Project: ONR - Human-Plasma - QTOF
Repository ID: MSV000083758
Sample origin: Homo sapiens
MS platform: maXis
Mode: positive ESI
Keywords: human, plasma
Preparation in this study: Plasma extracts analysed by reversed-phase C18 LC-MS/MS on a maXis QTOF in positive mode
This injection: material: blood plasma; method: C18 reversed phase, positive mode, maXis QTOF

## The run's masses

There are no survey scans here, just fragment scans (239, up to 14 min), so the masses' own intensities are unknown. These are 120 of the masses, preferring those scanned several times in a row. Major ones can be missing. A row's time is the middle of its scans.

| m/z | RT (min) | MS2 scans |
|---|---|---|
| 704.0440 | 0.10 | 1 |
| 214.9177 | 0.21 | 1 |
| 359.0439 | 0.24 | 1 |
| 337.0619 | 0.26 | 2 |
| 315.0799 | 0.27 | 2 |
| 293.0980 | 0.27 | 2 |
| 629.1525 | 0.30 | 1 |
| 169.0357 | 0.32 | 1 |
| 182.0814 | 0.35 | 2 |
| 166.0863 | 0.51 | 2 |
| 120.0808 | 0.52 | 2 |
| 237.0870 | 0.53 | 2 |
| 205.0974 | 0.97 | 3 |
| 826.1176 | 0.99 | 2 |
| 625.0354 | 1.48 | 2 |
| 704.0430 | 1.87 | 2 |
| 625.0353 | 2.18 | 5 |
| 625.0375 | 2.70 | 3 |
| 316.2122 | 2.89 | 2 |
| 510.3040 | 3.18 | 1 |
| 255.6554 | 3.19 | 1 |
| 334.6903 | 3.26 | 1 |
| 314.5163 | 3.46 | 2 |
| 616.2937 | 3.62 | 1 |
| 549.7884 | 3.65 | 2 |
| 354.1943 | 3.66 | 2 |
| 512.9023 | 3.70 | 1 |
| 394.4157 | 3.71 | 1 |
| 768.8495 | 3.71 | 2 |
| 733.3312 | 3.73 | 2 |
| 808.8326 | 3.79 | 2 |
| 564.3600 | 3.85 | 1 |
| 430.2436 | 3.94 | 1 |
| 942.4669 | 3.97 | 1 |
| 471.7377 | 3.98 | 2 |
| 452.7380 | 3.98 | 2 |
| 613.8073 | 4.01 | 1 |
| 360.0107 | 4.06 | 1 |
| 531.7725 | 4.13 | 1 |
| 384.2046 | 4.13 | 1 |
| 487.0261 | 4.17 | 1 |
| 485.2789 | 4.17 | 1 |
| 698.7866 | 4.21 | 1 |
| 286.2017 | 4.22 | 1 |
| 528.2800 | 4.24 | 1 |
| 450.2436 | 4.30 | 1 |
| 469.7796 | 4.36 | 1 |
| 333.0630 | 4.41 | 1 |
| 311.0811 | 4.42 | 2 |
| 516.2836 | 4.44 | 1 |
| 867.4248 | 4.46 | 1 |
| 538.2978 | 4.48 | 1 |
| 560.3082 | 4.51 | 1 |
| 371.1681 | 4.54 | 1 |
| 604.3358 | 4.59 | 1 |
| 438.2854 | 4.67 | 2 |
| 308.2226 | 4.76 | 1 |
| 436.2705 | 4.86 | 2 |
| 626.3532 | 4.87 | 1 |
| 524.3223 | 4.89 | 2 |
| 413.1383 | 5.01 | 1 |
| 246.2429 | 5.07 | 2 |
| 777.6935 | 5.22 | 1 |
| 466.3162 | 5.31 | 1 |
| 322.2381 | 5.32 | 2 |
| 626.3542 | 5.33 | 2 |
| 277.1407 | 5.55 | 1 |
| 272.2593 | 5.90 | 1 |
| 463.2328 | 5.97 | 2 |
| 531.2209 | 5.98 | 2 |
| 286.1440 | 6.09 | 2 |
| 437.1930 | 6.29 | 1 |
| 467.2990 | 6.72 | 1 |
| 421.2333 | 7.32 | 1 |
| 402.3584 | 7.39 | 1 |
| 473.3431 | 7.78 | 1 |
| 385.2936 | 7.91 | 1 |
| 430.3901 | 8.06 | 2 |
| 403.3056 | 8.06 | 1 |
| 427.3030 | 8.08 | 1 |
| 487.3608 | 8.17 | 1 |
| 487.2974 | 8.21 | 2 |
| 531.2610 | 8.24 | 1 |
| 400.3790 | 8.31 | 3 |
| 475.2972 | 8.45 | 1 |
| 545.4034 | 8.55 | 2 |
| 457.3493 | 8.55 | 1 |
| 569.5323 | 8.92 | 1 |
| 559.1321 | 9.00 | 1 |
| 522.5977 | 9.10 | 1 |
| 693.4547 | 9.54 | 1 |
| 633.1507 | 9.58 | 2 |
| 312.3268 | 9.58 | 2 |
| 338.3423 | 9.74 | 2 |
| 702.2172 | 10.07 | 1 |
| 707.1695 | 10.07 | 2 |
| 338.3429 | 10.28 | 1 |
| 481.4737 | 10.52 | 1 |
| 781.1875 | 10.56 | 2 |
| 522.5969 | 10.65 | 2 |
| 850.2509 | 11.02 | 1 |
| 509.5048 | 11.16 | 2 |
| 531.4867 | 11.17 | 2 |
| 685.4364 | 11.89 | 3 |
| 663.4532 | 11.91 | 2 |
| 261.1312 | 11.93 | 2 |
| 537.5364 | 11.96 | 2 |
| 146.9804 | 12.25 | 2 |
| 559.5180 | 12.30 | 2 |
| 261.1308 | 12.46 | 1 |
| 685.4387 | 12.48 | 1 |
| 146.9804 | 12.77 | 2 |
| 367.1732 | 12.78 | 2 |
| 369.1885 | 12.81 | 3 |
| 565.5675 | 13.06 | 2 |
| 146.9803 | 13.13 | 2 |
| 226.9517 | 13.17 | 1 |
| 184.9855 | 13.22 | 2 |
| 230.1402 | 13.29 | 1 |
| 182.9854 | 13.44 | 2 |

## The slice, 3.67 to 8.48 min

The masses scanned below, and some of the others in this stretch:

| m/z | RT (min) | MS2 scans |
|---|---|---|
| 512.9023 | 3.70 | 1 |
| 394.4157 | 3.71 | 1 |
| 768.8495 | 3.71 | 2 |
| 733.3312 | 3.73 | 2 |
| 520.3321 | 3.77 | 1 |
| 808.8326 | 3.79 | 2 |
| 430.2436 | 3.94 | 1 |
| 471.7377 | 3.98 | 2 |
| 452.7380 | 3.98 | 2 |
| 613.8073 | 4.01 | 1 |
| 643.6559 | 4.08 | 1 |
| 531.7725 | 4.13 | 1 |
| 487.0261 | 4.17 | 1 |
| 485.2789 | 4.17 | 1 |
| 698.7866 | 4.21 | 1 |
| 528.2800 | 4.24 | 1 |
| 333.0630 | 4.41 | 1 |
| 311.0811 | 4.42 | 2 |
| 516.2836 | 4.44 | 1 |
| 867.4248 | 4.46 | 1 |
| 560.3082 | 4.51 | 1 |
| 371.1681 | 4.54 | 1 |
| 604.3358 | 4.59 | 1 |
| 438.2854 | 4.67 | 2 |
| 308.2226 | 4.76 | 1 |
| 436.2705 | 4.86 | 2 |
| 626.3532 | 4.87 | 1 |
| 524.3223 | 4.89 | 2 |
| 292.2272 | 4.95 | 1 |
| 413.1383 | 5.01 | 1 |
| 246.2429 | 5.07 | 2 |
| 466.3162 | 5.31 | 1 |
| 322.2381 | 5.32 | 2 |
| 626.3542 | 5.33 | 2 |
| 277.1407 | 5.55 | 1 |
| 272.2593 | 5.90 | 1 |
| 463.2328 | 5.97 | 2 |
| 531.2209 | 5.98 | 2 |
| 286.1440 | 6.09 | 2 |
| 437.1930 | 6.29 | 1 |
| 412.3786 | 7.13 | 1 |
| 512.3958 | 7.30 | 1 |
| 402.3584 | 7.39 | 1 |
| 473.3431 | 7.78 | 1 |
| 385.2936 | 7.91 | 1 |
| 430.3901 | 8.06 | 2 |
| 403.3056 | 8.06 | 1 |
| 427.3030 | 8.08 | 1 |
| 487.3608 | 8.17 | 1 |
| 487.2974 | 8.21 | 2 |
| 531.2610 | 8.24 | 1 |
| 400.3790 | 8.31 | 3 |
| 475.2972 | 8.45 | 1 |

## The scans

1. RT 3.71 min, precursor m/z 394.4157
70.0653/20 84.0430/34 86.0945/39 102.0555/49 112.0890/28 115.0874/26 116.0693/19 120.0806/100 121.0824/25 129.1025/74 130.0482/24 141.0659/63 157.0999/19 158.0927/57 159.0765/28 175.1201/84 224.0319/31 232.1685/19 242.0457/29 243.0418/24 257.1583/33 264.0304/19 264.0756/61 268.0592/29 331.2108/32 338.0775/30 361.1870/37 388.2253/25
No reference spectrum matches. No confident formula. Low-mass fragments fit 159.0765 C6H11N2O3+, 158.0927 C6H12N3O2+, 141.0659 C6H9N2O2+, 129.1025 C6H13N2O+, 120.0806 C8H10N+, 102.0555 C4H8NO2+, 70.0653 C4H8N+.

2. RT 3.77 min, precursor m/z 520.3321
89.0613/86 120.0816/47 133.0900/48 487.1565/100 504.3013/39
Tentative composition C22H50NO12+. Much of the strong signal is not assigned to this ion.

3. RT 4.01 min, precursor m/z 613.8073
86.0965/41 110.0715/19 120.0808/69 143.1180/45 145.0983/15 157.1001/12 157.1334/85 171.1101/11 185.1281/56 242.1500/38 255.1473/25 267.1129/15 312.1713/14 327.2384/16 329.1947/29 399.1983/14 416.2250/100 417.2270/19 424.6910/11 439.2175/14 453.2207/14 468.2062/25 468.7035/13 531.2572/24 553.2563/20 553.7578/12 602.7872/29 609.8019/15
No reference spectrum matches. No confident formula. Low-mass fragments fit 157.1334 C8H17N2O+, 143.1180 C7H15N2O+, 120.0808 C8H10N+, 110.0715 C5H8N3+, 86.0965 C5H12N+.

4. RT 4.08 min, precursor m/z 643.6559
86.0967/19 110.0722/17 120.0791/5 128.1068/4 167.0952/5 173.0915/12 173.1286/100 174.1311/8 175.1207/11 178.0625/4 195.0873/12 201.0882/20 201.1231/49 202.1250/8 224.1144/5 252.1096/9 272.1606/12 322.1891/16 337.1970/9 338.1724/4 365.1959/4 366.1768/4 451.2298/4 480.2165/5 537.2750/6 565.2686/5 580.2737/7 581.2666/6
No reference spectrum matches. No confident formula. Low-mass fragments fit 173.1286 C8H17N2O2+, 173.0915 C7H13N2O3+, 86.0967 C5H12N+.

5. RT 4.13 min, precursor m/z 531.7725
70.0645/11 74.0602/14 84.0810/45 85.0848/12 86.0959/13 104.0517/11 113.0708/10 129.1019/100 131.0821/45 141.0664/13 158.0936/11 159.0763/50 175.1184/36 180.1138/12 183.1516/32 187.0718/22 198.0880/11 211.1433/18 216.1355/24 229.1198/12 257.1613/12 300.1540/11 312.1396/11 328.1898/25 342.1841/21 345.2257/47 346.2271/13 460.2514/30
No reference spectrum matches. No confident formula. Low-mass fragments fit 159.0763 C6H11N2O3+, 141.0664 C6H9N2O2+, 129.1019 C6H13N2O+, 113.0708 C5H9N2O+, 86.0959 C5H12N+, 84.0810 C5H10N+, 74.0602 C3H8NO+.

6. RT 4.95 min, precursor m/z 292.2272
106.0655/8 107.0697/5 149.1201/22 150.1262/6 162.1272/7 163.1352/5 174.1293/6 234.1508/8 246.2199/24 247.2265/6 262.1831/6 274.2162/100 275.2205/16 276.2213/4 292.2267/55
C18H30NO2+; most likely C18H29NO2 as [M+H]+. No structure assigned. A better scan would help confirm this.
Fragment ions:
- 292.2267 precursor
- 274.2162 C18H28NO+
- 162.1272 C11H16N+
- 149.1201 C10H15N+•
- 106.0655 C7H8N+

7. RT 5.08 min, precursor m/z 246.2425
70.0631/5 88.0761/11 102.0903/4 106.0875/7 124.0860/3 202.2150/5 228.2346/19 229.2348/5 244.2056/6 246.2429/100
Composition C14H32NO2+; not identified further. A better scan would help confirm this.

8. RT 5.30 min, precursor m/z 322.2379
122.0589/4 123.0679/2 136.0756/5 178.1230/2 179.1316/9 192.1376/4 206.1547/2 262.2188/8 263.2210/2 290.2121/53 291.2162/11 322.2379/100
Tentatively methyl 12-(5-hydroxy-6-methyl-2-pyridinyl)dodecanoate, COC(=O)CCCCCCCCCCCc1ccc(O)c(C)n1 or a related isomer (C19H31NO3, [M+H]+).
Fragment ions:
- 322.2379 precursor
- 290.2121 C18H28NO2+
- 192.1376 C12H18NO+
- 136.0756 C8H10NO+
Possible structures for C19H31NO3 [M+H]+ (probability):
- methyl 12-(5-hydroxy-6-methyl-2-pyridinyl)dodecanoate, COC(=O)CCCCCCCCCCCc1ccc(O)c(C)n1 0.27
- not listed 0.73

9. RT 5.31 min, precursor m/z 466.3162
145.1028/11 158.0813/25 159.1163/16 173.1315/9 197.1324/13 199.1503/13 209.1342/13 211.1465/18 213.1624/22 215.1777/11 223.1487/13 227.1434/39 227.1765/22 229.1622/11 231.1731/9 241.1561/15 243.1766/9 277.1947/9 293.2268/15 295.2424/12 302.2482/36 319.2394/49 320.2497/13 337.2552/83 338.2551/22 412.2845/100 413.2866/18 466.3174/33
Composition C26H44NO6+; not identified further. A better scan would help confirm this.

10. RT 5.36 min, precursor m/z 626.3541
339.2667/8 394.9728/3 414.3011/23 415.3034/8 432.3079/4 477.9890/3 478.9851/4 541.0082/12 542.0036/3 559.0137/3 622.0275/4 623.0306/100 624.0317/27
C32H52NO11+; most likely C32H51NO11 as [M+H]+. No structure assigned. Much of the strong signal is not assigned to this ion.

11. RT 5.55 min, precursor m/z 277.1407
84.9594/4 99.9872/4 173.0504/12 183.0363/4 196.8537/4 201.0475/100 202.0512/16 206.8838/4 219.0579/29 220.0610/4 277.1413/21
Composition C14H22NaO4+; not identified further. This ion alone may not settle the call. Much of the strong signal is not assigned to this ion.

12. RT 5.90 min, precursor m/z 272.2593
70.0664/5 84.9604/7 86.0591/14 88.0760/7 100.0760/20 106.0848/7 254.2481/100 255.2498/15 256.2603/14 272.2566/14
Tentative composition C16H34NO2+. A better scan would help confirm this.
Fragment ions:
- 272.2566 precursor
- 254.2481 C16H32NO+
- 100.0760 C5H10NO+
- 88.0760 C4H10NO+
- 86.0591 C4H8NO+
Possible structures for C16H33NO2 [M+H]+ (probability):
- 2-(Dodecyldimethylammonio)acetate, CCCCCCCCCCCC[N+](C)(C)CC(=O)[O-] 0.28
- 4-dodecyl-4-oxidomorpholin-4-ium, CCCCCCCCCCCC[N+]1([O-])CCOCC1 0.04
- not listed 0.68

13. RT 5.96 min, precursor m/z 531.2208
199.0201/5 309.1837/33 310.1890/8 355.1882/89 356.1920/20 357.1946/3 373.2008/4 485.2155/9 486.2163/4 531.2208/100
C26H36NaO10+; most likely C26H36O10 as [M+Na]+. No structure assigned.
Fragment ions:
- 531.2208 precursor
- 485.2155 C25H34NaO8+
- 355.1882 C20H28NaO4+
- 309.1837 C21H25O2+

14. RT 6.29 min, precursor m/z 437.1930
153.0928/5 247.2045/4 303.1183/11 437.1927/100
Tentative composition C24H30NaO6+. A better scan would help confirm this.

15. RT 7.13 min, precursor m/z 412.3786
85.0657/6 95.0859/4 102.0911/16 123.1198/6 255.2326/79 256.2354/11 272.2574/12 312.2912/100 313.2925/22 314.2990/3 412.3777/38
Composition C25H50NO3+; not identified further. A better scan would help confirm this.

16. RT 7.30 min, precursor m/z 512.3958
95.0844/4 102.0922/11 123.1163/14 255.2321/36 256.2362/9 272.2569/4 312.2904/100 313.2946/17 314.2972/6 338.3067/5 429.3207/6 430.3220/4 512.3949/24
C29H54NO6+; most likely C29H53NO6 as [M+H]+. No structure assigned. A better scan would help confirm this.
Fragment ions:
- 512.3949 precursor
- 429.3207 C24H45O6+
- 312.2904 C19H38NO2+
- 255.2321 C16H31O2+
- 123.1163 C9H15+
- 102.0922 C5H12NO+
Possible structures for C29H53NO6 [M+H]+ (probability):
- CCCCCCCCCCCCCC(=O)OCCN1C(C)(C)CC(OC(=O)CCC(=O)O)CC1(C)C (in silico) 0.13
- not listed 0.87

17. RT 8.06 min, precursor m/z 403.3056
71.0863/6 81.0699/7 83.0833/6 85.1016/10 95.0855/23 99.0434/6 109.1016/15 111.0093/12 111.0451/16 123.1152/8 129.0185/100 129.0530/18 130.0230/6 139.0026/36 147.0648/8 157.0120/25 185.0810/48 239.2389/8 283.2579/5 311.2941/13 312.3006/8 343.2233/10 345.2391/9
Tentative composition C22H43O6+. This ion alone may not settle the call.
Fragment ions:
- 311.2941 C20H39O2+
- 185.0810 C9H13O4+
- 147.0648 C6H11O4+
- 129.0185 C5H5O4+
- 109.1016 C8H13+
- 99.0434 C5H7O2+
- 95.0855 C7H11+
- 85.1016 C6H13+
- 81.0699 C6H9+
- 71.0863 C5H11+

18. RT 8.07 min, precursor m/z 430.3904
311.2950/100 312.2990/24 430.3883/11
Tentative composition C25H52NO4+.
Fragment ions:
- 430.3883 precursor
- 311.2950 C20H39O2+

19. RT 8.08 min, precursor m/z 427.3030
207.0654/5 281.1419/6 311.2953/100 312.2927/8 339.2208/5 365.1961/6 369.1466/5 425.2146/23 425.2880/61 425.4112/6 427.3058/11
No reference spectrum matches. Formula candidates: C22H44NaO6+, score 0.08.

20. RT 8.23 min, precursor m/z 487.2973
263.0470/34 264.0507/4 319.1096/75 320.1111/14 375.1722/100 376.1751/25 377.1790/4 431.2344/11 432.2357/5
Tentatively CC(C)(C)c1cc2c(c(C(C)(C)C)c1)OP(=O)(O)Oc1c(cc(C(C)(C)C)cc1C(C)(C)C)C2 (C29H43O4P, [M+H]+). Likely class: Organic phosphoric acids and derivatives.
Fragment ions:
- 431.2344 C25H36O4P+
- 375.1722 C21H28O4P+
- 319.1096 C17H20O4P+
- 263.0470 C13H12O4P+
Possible structures for C29H43O4P [M+H]+ (probability):
- CC(C)(C)c1cc2c(c(C(C)(C)C)c1)OP(=O)(O)Oc1c(cc(C(C)(C)C)cc1C(C)(C)C)C2 0.53
- CC(C)(C)c1ccc2c(C(C)(C)C)c1Cc1c(C(C)(C)C)ccc(c1C(C)(C)C)OP(=O)(O)O2 0.04
- COP1(=O)Oc2c(cc(C(C)(C)C)cc2C(C)(C)C)-c2cc(C(C)(C)C)cc(C(C)(C)C)c2O1 0.04
- CC(C)(C)c1cc2c(c(C(C)(C)C)c1)Cc1c(cc(C(C)(C)C)cc1C(C)(C)C)OP(=O)(O)O2 0.04
- not listed 0.35

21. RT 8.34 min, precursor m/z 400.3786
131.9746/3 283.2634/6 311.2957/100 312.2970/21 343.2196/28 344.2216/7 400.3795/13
Composition C24H50NO3+; not identified further.

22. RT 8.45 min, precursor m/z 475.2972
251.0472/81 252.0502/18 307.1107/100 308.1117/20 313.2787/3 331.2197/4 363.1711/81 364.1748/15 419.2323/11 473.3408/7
C28H44O4P+; most likely C28H43O4P as [M+H]+. No structure assigned.

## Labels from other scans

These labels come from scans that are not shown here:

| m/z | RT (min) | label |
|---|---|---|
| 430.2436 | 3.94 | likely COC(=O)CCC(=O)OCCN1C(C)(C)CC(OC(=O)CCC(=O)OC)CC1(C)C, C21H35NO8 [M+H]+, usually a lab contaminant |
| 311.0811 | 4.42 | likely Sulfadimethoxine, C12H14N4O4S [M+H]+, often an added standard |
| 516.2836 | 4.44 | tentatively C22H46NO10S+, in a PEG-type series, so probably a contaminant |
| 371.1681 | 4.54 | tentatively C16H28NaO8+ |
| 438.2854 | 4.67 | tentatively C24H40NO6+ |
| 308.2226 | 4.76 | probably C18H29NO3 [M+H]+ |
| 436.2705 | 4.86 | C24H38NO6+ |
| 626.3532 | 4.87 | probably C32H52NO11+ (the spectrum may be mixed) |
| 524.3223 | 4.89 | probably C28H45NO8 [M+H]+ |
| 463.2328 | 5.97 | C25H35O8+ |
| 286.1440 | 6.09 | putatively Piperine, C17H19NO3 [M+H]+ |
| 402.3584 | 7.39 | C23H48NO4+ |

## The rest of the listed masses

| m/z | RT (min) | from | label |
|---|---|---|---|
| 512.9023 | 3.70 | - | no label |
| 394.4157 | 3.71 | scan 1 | no label |
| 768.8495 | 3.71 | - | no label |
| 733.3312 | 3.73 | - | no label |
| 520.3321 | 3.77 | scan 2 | tentatively C22H50NO12+ (the spectrum may be mixed) |
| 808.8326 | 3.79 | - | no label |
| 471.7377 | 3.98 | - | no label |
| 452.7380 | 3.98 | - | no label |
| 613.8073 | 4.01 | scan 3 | no label |
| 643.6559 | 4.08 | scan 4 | no label |
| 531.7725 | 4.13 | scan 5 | no label |
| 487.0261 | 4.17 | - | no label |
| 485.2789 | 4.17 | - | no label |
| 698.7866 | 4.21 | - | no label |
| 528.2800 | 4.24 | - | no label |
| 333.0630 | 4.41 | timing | probably [M+Na]+ of the molecule that gives 311.0811 (likely Sulfadimethoxine), often an added standard |
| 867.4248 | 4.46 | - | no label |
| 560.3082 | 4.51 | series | probably a PEG-type polymer or detergent, in a series with steps of C2H4O |
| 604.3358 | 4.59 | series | probably a PEG-type polymer or detergent, in a series with steps of C2H4O |
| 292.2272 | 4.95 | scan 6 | probably C18H29NO2 [M+H]+ |
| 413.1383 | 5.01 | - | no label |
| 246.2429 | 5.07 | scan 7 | probably C14H32NO2+ |
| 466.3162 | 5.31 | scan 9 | probably C26H44NO6+ |
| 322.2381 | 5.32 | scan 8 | tentatively methyl 12-(5-hydroxy-6-methyl-2-pyridinyl)dodecanoate or an isomer, C19H31NO3 [M+H]+ |
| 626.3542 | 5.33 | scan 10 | probably C32H51NO11 [M+H]+ (the spectrum may be mixed) |
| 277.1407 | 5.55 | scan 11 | probably C14H22NaO4+ (the spectrum may be mixed) |
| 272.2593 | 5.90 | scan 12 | tentatively C16H34NO2+ |
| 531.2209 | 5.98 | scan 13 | probably C26H36O10 [M+Na]+ |
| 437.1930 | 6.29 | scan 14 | tentatively C24H30NaO6+ |
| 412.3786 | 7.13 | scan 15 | probably C25H50NO3+ |
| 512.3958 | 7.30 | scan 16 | probably C29H53NO6 [M+H]+ |
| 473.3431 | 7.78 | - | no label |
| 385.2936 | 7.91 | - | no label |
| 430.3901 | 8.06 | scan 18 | tentatively C25H52NO4+ |
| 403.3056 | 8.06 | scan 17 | tentatively C22H43O6+ |
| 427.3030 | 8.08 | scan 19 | no label |
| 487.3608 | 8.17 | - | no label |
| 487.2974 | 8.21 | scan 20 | tentatively CC(C)(C)c1cc2c(c(C(C)(C)C)c1)OP(=O)(O)Oc1c(cc(C(C)(C)C)cc1C(C)(C)C)C2, C29H43O4P [M+H]+, usually a lab contaminant |
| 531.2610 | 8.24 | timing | probably [M+2Na-H]+ of the molecule that gives 487.2974 (C29H43O4P), usually a lab contaminant |
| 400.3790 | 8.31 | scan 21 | probably C24H50NO3+ |
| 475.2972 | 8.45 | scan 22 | probably C28H43O4P [M+H]+ |

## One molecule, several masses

- At 4.42 min, 2 masses probably come from one molecule, likely Sulfadimethoxine (C12H14N4O4S), often an added standard: 311.0811 [M+H]+ and 333.0630 [M+Na]+.
- At 8.21 min, 2 masses probably come from one molecule, tentatively CC(C)(C)c1cc2c(c(C(C)(C)C)c1)OP(=O)(O)Oc1c(cc(C(C)(C)C)cc1C(C)(C)C)C2 (C29H43O4P), usually a lab contaminant: 487.2974 [M+H]+ and 531.2610 [M+2Na-H]+.